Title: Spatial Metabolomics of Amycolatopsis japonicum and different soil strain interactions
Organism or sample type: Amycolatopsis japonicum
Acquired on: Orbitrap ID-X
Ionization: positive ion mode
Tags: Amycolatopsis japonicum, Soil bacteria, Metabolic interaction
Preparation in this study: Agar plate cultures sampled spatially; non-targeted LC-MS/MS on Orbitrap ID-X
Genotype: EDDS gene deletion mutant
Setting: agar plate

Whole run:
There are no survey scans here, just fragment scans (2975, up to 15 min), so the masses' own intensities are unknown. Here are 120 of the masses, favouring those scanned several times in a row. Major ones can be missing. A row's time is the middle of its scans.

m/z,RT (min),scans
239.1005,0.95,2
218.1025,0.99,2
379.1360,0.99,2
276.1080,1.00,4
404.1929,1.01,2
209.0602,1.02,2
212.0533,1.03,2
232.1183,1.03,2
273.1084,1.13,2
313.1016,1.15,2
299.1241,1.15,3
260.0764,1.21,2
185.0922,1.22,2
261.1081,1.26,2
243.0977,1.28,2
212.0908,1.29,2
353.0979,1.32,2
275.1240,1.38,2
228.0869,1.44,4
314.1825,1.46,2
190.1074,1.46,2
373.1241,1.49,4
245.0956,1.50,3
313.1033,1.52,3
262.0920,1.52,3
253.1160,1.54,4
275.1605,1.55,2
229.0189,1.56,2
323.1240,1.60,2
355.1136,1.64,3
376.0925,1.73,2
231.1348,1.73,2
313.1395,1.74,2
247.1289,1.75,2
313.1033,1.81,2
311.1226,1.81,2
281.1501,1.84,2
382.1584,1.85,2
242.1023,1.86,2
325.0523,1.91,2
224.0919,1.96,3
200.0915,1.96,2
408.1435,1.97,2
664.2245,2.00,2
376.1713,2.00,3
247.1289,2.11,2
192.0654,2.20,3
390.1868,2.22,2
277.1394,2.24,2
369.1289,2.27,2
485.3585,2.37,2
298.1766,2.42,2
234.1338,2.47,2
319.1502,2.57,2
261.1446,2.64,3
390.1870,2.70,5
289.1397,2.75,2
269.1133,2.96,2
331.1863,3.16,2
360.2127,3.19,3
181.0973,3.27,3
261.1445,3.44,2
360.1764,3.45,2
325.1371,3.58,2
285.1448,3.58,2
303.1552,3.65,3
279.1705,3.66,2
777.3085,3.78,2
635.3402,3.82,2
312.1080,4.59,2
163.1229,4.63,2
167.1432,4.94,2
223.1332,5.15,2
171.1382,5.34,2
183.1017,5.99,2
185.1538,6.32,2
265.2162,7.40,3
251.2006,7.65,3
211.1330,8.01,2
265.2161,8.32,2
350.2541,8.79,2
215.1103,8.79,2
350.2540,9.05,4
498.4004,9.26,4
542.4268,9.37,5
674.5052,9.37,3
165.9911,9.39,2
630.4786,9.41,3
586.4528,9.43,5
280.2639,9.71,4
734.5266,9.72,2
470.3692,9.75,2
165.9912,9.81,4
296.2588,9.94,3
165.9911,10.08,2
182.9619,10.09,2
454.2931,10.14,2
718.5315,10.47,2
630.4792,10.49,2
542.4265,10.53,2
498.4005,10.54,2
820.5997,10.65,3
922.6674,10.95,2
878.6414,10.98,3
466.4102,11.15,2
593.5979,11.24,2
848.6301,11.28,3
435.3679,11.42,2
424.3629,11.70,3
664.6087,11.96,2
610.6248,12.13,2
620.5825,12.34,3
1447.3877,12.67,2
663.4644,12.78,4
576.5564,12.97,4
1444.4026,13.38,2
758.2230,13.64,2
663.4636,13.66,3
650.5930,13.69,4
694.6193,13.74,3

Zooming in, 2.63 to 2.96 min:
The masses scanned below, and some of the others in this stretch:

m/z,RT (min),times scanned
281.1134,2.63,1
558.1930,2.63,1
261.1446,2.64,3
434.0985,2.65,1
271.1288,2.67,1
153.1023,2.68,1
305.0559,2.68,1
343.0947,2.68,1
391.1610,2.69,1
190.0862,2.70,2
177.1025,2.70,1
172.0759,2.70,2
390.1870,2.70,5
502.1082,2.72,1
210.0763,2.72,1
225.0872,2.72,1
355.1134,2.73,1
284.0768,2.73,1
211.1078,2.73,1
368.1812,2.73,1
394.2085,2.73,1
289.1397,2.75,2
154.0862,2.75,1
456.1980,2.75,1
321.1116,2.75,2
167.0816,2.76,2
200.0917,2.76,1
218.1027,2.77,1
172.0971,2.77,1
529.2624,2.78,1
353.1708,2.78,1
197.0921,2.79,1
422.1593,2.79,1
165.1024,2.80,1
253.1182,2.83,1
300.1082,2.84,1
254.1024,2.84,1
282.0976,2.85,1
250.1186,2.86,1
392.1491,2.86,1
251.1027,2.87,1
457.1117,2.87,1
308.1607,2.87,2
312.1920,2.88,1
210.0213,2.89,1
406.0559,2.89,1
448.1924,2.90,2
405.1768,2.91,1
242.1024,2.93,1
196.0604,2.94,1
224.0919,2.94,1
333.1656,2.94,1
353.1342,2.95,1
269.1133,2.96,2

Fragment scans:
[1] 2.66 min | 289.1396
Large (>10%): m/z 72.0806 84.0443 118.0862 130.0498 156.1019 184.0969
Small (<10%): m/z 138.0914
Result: Likely formula C12H20N2O6 ([M+H]+, ion C12H21N2O6+). (p = 1.00).
Chance of each structure for C12H20N2O6 [M+H]+: CC(=O)NC(CCC(=O)NC(C(=O)O)C(C)C)C(=O)O (in silico), p=22%; something else, p=78%
Peak assignments: 72.0806 C4H10N+; 84.0443 C4H6NO+; 118.0862 C5H12NO2+; 130.0498 C5H8NO3+; 138.0914 C8H12NO+; 156.1019 C8H14NO2+; 184.0969 C9H14NO3+

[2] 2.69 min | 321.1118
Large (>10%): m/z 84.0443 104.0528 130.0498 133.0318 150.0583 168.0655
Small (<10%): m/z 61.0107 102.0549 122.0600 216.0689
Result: Likely formula C12H20N2O6S ([M+H]+, ion C12H21N2O6S+). (p = 1.00). Class: Carboxylic acids and derivatives.
Chance of each structure for C12H20N2O6S [M+H]+: CSCCC(NC(=O)CCC(NC(C)=O)C(=O)O)C(=O)O (in silico), p=22%; something else, p=78%
Peak assignments: 61.0107 C2H5S+; 84.0443 C4H6NO+; 104.0528 C4H10NS+; 122.0600 C7H8NO+; 130.0498 C5H8NO3+; 133.0318 C5H9O2S+; 150.0583 C5H12NO2S+; 168.0655 C8H10NO3+; 216.0689 C9H14NO3S+

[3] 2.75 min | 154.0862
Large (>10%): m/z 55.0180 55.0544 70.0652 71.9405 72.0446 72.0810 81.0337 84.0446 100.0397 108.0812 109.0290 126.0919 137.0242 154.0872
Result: The ion is C8H12NO2+. May be an in-source fragment. (p = 0.99).
Peak assignments: 55.0180 C3H3O+ (loss of C5H9NO); 55.0544 C4H7+ (loss of C4H5NO2); 70.0652 C4H8N+ (loss of C4H4O2); 72.0446 C3H6NO+ (loss of C5H6O); 72.0810 C4H10N+ (loss of C4H2O2); 81.0337 C5H5O+ (loss of C3H7NO); 84.0446 C4H6NO+ (loss of C4H6O); 100.0397 C4H6NO2+ (loss of C4H6); 108.0812 C7H10N+ (loss of CH2O2); 109.0290 C6H5O2+ (loss of C2H7N); 126.0919 C7H12NO+ (loss of CO); 154.0872 C8H12NO2+ precursor

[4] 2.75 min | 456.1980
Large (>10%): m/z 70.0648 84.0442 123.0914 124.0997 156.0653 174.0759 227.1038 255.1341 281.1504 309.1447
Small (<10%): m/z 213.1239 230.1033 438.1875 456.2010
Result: Best ion formula, uncertain: C20H30N3O9+. This ion alone may not settle the call. (p = 0.53).
Peak assignments: 70.0648 C4H8N+; 84.0442 C4H6NO+; 123.0914 C7H11N2+; 156.0653 C7H10NO3+; 174.0759 C7H12NO4+; 213.1239 C10H17N2O3+; 255.1341 C12H19N2O4+; 309.1447 C15H21N2O5+; 438.1875 C20H28N3O8+ (loss of H2O); 456.2010 C20H30N3O9+ precursor

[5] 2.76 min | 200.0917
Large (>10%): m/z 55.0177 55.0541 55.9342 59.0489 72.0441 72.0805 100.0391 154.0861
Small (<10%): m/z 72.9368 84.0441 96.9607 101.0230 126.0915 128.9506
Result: The ion is C9H14NO4+. (p = 1.00). Class: Carboxylic acids and derivatives.
Peak assignments: 55.0177 C3H3O+; 55.0541 C4H7+; 59.0489 C3H7O+; 72.0441 C3H6NO+; 72.0805 C4H10N+; 84.0441 C4H6NO+; 100.0391 C4H6NO2+; 101.0230 C4H5O3+ (loss of C5H9NO); 126.0915 C7H12NO+ (loss of C2H2O3); 154.0861 C8H12NO2+ (loss of CH2O2)

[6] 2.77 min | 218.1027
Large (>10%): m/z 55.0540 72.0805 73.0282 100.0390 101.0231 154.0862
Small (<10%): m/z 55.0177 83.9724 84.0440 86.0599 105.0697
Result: Tentatively 2-(3-carboxypropanoylamino)-3-methylbutanoic acid, CC(C)C(NC(=O)CCC(=O)O)C(=O)O (C9H15NO5, [M+H]+). (p = 0.70). Class: Carboxylic acids and derivatives.
Chance of each structure for C9H15NO5 [M+H]+: 2-(3-carboxypropanoylamino)-3-methylbutanoic acid, CC(C)C(NC(=O)CCC(=O)O)C(=O)O, p=70%; something else, p=30%
Peak assignments: 55.0177 C3H3O+; 55.0540 C4H7+; 72.0805 C4H10N+; 73.0282 C3H5O2+; 84.0440 C4H6NO+; 86.0599 C4H8NO+; 100.0390 C4H6NO2+; 101.0231 C4H5O3+; 105.0697 C8H9+; 154.0862 C8H12NO2+ (loss of CH2O2 + H2O)

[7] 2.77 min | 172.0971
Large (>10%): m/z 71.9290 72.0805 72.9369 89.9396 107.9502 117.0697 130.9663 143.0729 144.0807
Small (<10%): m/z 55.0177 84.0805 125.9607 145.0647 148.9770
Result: Best ion formula, uncertain: C8H14NO3+. May be an in-source fragment. Some main peaks are unassigned, so the spectrum may be mixed.

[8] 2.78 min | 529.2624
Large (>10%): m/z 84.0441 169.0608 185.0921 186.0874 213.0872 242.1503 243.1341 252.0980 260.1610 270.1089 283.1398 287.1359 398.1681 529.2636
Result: Likely formula C22H36N6O9 ([M+H]+, ion C22H37N6O9+). (p = 1.00). Class: Carboxylic acids and derivatives.
Peak assignments: 84.0441 C4H6NO+; 169.0608 C7H9N2O3+; 185.0921 C8H13N2O3+; 186.0874 C7H12N3O3+; 242.1503 C11H20N3O3+; 252.0980 C11H14N3O4+; 260.1610 C11H22N3O4+; 270.1089 C11H16N3O5+; 283.1398 C12H19N4O4+; 287.1359 C13H21NO6+•; 529.2636 C22H37N6O9+ precursor

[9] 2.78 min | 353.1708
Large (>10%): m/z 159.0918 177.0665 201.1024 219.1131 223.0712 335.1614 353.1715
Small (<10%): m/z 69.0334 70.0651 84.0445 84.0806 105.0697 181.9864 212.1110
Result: Likely formula C17H24N2O6 ([M+H]+, ion C17H25N2O6+). (p = 0.91).
Peak assignments: 69.0334 C4H5O+; 70.0651 C4H8N+; 84.0445 C4H6NO+; 84.0806 C5H10N+; 159.0918 C10H11N2+; 177.0665 C9H9N2O2+; 201.1024 C12H13N2O+; 219.1131 C12H15N2O2+; 223.0712 C10H11N2O4+; 353.1715 C17H25N2O6+ precursor

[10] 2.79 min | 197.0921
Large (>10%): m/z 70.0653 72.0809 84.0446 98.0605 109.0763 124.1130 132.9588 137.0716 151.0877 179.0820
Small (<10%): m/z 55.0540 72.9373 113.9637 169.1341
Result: The ion is C9H13N2O3+. (p = 0.99).
Peak assignments: 55.0540 C4H7+; 70.0653 C4H8N+; 72.0809 C4H10N+; 84.0446 C4H6NO+; 98.0605 C5H8NO+ (loss of C4H5NO2); 109.0763 C6H9N2+ (loss of C3H4O3); 137.0716 C7H9N2O+ (loss of C2H4O2); 179.0820 C9H11N2O2+ (loss of H2O)

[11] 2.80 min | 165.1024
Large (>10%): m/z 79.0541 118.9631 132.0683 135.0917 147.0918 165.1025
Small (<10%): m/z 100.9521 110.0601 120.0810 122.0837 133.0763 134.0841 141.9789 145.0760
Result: The ion is C9H13N2O+. (p = 1.00).
Peak assignments: 79.0541 C6H7+ (loss of C3H6N2O); 120.0810 C8H10N+ (loss of CH3NO); 132.0683 C8H8N2+•; 133.0763 C8H9N2+ (loss of CH4O); 135.0917 C8H11N2+ (loss of CH2O); 147.0918 C9H11N2+ (loss of H2O); 165.1025 C9H13N2O+ precursor

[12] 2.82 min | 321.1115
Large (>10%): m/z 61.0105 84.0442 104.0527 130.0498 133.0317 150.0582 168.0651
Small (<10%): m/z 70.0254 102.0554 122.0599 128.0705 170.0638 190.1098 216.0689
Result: Likely formula C12H20N2O6S ([M+H]+, ion C12H21N2O6S+). (p = 0.99).
Chance of each structure for C12H20N2O6S [M+H]+: CSCCC(NC(=O)CCC(NC(C)=O)C(=O)O)C(=O)O (in silico), p=22%; something else, p=78%
Peak assignments: 61.0105 C2H5S+; 84.0442 C4H6NO+; 102.0554 C4H8NO2+; 104.0527 C4H10NS+; 122.0599 C7H8NO+; 128.0705 C6H10NO2+; 130.0498 C5H8NO3+; 133.0317 C5H9O2S+; 150.0582 C5H12NO2S+; 168.0651 C8H10NO3+; 170.0638 C8H12NOS+; 216.0689 C9H14NO3S+

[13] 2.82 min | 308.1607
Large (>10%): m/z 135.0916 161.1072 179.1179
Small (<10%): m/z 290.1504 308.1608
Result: Best ion formula, uncertain: C15H22N3O4+. (p = 0.56).
Peak assignments: 135.0916 C8H11N2+; 161.1072 C10H13N2+; 179.1179 C10H15N2O+; 308.1608 C15H22N3O4+ precursor

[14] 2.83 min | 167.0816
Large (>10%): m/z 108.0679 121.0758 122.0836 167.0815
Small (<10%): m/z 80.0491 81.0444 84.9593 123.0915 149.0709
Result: Likely formula C8H10N2O2 ([M+H]+, ion C8H11N2O2+). (p = 0.99).
Peak assignments: 81.0444 C4H5N2+ (loss of C4H6O2); 108.0679 C6H8N2+•; 121.0758 C7H9N2+ (loss of CH2O2); 122.0836 C7H10N2+•; 123.0915 C7H11N2+ (loss of CO2); 149.0709 C8H9N2O+ (loss of H2O); 167.0815 C8H11N2O2+ precursor

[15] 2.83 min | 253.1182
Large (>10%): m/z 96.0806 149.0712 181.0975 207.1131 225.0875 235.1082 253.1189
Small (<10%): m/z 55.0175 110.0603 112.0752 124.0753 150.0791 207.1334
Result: Likely formula C12H16N2O4 ([M+H]+, ion C12H17N2O4+). (p = 0.94).
Chance of each structure for C12H16N2O4 [M+H]+: 3-ethyl-2,5-pyrazinedipropanoic acid, CCc1nc(CCC(=O)O)cnc1CCC(=O)O, p=25%; Cc1nc(CCC(=O)O)c(C)nc1CCC(=O)O, p=5%; 2-cyclobutyl-5-morpholin-4-yl-1,3-oxazole-4-carboxylic acid, O=C(O)c1nc(C2CCC2)oc1N1CCOCC1, p=3%; something else, p=67%
Peak assignments: 55.0175 C3H3O+; 96.0806 C6H10N+; 110.0603 C6H8NO+; 112.0752 C6H10NO+; 124.0753 C7H10NO+; 149.0712 C8H9N2O+; 181.0975 C9H13N2O2+ (loss of C3H4O2); 207.1131 C11H15N2O2+ (loss of CH2O2); 225.0875 C10H13N2O4+ (loss of C2H4); 235.1082 C12H15N2O3+ (loss of H2O); 253.1189 C12H17N2O4+ precursor

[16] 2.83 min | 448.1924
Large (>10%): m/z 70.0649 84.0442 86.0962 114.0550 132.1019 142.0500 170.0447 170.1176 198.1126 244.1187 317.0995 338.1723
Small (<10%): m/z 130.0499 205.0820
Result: Best ion formula, uncertain: C18H30N3O10+. (p = 0.56).
Peak assignments: 70.0649 C4H8N+; 84.0442 C4H6NO+; 86.0962 C5H12N+; 114.0550 C5H8NO2+; 130.0499 C5H8NO3+; 132.1019 C6H14NO2+; 142.0500 C6H8NO3+; 170.0447 C7H8NO4+; 170.1176 C9H16NO2+; 198.1126 C10H16NO3+; 205.0820 C7H13N2O5+; 317.0995 C15H15N3O5+•

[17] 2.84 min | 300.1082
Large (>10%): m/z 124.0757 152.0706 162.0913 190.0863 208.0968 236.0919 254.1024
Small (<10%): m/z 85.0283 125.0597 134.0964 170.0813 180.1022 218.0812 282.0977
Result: Likely formula C13H17NO7 ([M+H]+, ion C13H18NO7+). (p = 0.93). Class: Carboxylic acids and derivatives.
Peak assignments: 124.0757 C7H10NO+; 134.0964 C9H12N+; 152.0706 C8H10NO2+; 162.0913 C10H12NO+; 170.0813 C8H12NO3+; 180.1022 C10H14NO2+; 190.0863 C11H12NO2+; 208.0968 C11H14NO3+ (loss of C2H4O4); 218.0812 C12H12NO3+; 236.0919 C12H14NO4+ (loss of CH2O2 + H2O); 254.1024 C12H16NO5+ (loss of CH2O2)

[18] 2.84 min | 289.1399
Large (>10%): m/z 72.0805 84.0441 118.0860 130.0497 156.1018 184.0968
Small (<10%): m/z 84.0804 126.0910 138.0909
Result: Likely formula C12H20N2O6 ([M+H]+, ion C12H21N2O6+). (p = 1.00). Class: Carboxylic acids and derivatives.
Chance of each structure for C12H20N2O6 [M+H]+: CC(=O)NC(CCC(=O)NC(C(=O)O)C(C)C)C(=O)O (in silico), p=22%; something else, p=78%
Peak assignments: 72.0805 C4H10N+; 84.0441 C4H6NO+; 84.0804 C5H10N+; 118.0860 C5H12NO2+; 130.0497 C5H8NO3+; 156.1018 C8H14NO2+; 184.0968 C9H14NO3+

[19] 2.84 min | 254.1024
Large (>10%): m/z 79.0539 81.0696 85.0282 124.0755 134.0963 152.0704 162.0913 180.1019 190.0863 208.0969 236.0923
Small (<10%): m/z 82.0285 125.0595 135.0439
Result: The ion is C12H16NO5+. (p = 1.00).
Peak assignments: 79.0539 C6H7+; 81.0696 C6H9+; 82.0285 C4H4NO+; 85.0282 C4H5O2+; 124.0755 C7H10NO+; 125.0595 C7H9O2+; 134.0963 C9H12N+; 135.0439 C8H7O2+; 152.0704 C8H10NO2+; 162.0913 C10H12NO+ (loss of C2H4O4); 180.1019 C10H14NO2+ (loss of C2H2O3); 190.0863 C11H12NO2+ (loss of CH2O2 + H2O); 208.0969 C11H14NO3+ (loss of CH2O2); 236.0923 C12H14NO4+ (loss of H2O)

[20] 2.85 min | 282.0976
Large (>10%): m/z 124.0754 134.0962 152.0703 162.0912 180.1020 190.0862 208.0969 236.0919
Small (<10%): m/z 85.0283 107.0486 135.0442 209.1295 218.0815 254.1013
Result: Comes out with scan 17, and together they fit one molecule, C13H17NO7, as [M+H]+ there and [M+H-H2O]+ here. So this ion is probably C13H16NO6+.
Peak assignments: 85.0283 C4H5O2+; 107.0486 C7H7O+; 124.0754 C7H10NO+; 134.0962 C9H12N+; 135.0442 C8H7O2+; 152.0703 C8H10NO2+; 162.0912 C10H12NO+; 180.1020 C10H14NO2+; 190.0862 C11H12NO2+ (loss of C2H4O4); 208.0969 C11H14NO3+ (loss of C2H2O3); 218.0815 C12H12NO3+ (loss of CH2O2 + H2O); 236.0919 C12H14NO4+ (loss of CH2O2); 254.1013 C12H16NO5+ (loss of CO)

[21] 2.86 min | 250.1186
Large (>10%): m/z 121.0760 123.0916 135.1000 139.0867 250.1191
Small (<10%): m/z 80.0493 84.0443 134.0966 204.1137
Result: Best ion formula, uncertain: C12H16N3O3+. (p = 0.78).
Peak assignments: 80.0493 C5H6N+; 84.0443 C4H6NO+; 121.0760 C7H9N2+; 123.0916 C7H11N2+; 134.0966 C9H12N+; 139.0867 C7H11N2O+; 204.1137 C11H14N3O+ (loss of CH2O2); 250.1191 C12H16N3O3+ precursor

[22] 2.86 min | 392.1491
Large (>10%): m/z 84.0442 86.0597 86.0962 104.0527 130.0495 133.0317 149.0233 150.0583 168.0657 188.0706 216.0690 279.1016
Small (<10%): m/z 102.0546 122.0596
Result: Likely formula C15H25N3O7S ([M+H]+, ion C15H26N3O7S+). (p = 0.95). Class: Carboxylic acids and derivatives.
Chance of each structure for C15H25N3O7S [M+H]+: CSCCC(NC(=O)CCC(NC(=O)C(C)NC(C)=O)C(=O)O)C(=O)O (in silico), p=16%; something else, p=84%
Peak assignments: 84.0442 C4H6NO+; 86.0597 C4H8NO+; 86.0962 C5H12N+; 102.0546 C4H8NO2+; 104.0527 C4H10NS+; 122.0596 C7H8NO+; 130.0495 C5H8NO3+; 133.0317 C5H9O2S+; 149.0233 C8H5O3+; 150.0583 C5H12NO2S+; 168.0657 C8H10NO3+; 188.0706 C11H10NO2+; 216.0690 C9H14NO3S+; 279.1016 C10H19N2O5S+

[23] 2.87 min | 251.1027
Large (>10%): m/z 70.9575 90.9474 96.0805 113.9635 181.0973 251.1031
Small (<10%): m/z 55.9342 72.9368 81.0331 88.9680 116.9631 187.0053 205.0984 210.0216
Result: Best ion formula, uncertain: C12H15N2O4+. (p = 0.58).
Peak assignments: 81.0331 C5H5O+; 96.0805 C6H10N+; 181.0973 C9H13N2O2+ (loss of C3H2O2); 251.1031 C12H15N2O4+ precursor

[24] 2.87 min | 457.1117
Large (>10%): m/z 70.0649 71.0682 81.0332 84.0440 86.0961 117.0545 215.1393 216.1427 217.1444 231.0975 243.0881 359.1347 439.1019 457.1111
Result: [M+H]+ of C17H21N4O9P; a weak lead is flavin mononucleotide, Cc1cc2nc3c(O)nc(=O)nc-3n(CC(O)C(O)C(O)COP(=O)(O)O)c2cc1C or something close to it. (p = 0.61).
Chance of each structure for C17H21N4O9P [M+H]+: flavin mononucleotide, Cc1cc2nc3c(O)nc(=O)nc-3n(CC(O)C(O)C(O)COP(=O)(O)O)c2cc1C, p=24%; Cc1cc2nc3c(=O)[nH]c(=O)nc-3n(CC(O)C(OP(=O)(O)O)C(O)CO)c2cc1C, p=5%; Cc1cc2nc3c(=O)[nH]c(=O)nc-3n(CC(O)C(O)C(CO)OP(=O)(O)O)c2cc1C, p=5%; something else, p=66%
Peak assignments: 70.0649 C4H8N+; 81.0332 C5H5O+; 84.0440 C4H6NO+; 86.0961 C5H12N+; 117.0545 C5H9O3+; 217.1444 C12H17N4+; 231.0975 C9H15N2O5+; 359.1347 C17H19N4O5+ (loss of H3PO4); 439.1019 C17H20N4O8P+ (loss of H2O); 457.1111 C17H22N4O9P+ precursor

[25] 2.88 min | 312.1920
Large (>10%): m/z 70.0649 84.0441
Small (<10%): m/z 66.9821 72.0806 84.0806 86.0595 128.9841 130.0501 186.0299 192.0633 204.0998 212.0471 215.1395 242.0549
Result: Likely formula C15H25N3O4 ([M+H]+, ion C15H26N3O4+). (p = 0.89).
Peak assignments: 70.0649 C4H8N+; 72.0806 C4H10N+; 84.0441 C4H6NO+; 84.0806 C5H10N+; 86.0595 C4H8NO+; 130.0501 C5H8NO3+; 215.1395 C10H19N2O3+ (loss of C5H7NO)

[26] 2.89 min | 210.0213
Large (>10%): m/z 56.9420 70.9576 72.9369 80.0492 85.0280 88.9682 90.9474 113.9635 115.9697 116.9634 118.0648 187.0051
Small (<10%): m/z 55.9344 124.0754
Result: Reads as inorganic or metal-containing ion. (p = 0.80)

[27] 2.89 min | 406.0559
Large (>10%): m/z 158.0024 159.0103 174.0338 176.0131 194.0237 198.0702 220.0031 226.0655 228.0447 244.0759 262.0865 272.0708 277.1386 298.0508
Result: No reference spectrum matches. No formula scored well.

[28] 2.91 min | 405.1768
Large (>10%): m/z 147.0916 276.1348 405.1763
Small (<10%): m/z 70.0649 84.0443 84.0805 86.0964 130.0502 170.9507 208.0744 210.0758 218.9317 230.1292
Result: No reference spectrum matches. Tentative formulas, best first: C19H25N4O6+, score 0.62. Top candidate: [M+H]+ of C19H24N4O6. If C19H25N4O6+: peaks explained: 276.1348 C14H18N3O3+, 230.1292 C13H16N3O+, 210.0758 C10H12NO4+, 147.0916 C9H11N2+, 130.0502 C5H8NO3+, 86.0964 C5H12N+, 84.0805 C5H10N+, 84.0443 C4H6NO+, 70.0649 C4H8N+. Mass differences fit C5H7NO3 to 276.1348.

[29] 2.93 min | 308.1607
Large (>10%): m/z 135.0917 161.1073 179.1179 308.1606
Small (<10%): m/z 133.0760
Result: Best ion formula, uncertain: C15H22N3O4+. (p = 0.56).
Peak assignments: 135.0917 C8H11N2+; 161.1073 C10H13N2+; 179.1179 C10H15N2O+; 308.1606 C15H22N3O4+ precursor

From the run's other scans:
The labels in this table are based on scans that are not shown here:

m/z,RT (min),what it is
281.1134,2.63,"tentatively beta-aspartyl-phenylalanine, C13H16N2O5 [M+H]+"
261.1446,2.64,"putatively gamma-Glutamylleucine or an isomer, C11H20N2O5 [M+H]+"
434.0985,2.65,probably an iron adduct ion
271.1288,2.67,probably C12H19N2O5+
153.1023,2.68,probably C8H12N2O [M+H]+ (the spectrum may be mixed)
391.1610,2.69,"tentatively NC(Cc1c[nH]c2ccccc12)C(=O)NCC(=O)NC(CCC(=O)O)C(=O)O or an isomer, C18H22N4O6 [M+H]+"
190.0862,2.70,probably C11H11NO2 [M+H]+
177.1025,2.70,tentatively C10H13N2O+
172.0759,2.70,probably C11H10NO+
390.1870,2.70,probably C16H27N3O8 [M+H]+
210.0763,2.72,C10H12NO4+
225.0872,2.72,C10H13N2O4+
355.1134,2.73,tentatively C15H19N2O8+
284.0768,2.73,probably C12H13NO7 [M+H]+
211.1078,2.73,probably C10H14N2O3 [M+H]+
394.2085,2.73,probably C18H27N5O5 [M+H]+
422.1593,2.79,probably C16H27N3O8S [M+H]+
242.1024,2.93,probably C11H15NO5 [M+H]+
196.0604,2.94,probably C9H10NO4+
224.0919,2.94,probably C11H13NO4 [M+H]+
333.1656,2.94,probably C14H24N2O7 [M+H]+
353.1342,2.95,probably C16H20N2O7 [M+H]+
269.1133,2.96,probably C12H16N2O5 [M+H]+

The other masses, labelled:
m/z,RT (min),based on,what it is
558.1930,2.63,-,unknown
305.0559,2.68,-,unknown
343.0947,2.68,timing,probably [M+Na]+ of the molecule that gives 321.1116 (C12H20N2O6S)
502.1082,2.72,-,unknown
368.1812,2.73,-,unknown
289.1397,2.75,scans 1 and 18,probably C12H20N2O6 [M+H]+
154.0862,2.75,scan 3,C8H12NO2+
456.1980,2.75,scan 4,tentatively C20H30N3O9+
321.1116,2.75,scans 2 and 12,probably C12H20N2O6S [M+H]+
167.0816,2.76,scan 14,probably C8H10N2O2 [M+H]+
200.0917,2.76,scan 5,C9H14NO4+
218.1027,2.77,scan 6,"tentatively 2-(3-carboxypropanoylamino)-3-methylbutanoic acid, C9H15NO5 [M+H]+"
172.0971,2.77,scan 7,tentatively C8H14NO3+ (the spectrum may be mixed)
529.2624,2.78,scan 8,probably C22H36N6O9 [M+H]+
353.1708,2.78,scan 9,probably C17H24N2O6 [M+H]+
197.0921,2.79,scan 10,C9H13N2O3+
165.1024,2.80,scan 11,C9H13N2O+
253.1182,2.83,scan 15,probably C12H16N2O4 [M+H]+
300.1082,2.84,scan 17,probably C13H17NO7 [M+H]+
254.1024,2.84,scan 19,C12H16NO5+
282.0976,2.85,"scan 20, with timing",probably [M+H-H2O]+ of the molecule that gives 300.1082 (C13H17NO7)
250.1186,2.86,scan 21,tentatively C12H16N3O3+
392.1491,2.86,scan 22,probably C15H25N3O7S [M+H]+
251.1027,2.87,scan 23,tentatively C12H15N2O4+
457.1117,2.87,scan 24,"tentatively flavin mononucleotide or an isomer, C17H21N4O9P [M+H]+"
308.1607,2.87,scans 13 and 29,tentatively C15H22N3O4+
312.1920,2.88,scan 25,probably C15H25N3O4 [M+H]+
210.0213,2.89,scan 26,probably an inorganic or metal-containing ion
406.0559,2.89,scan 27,unknown
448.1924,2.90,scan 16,tentatively C18H30N3O10+
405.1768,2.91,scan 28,unknown

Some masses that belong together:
- At 2.75 min, 2 masses probably come from one molecule, C12H20N2O6S: 321.1116 [M+H]+ and 343.0947 [M+Na]+.
- At 2.84 min, 2 masses probably come from one molecule, C13H17NO7: 300.1082 [M+H]+ and 282.0976 [M+H-H2O]+.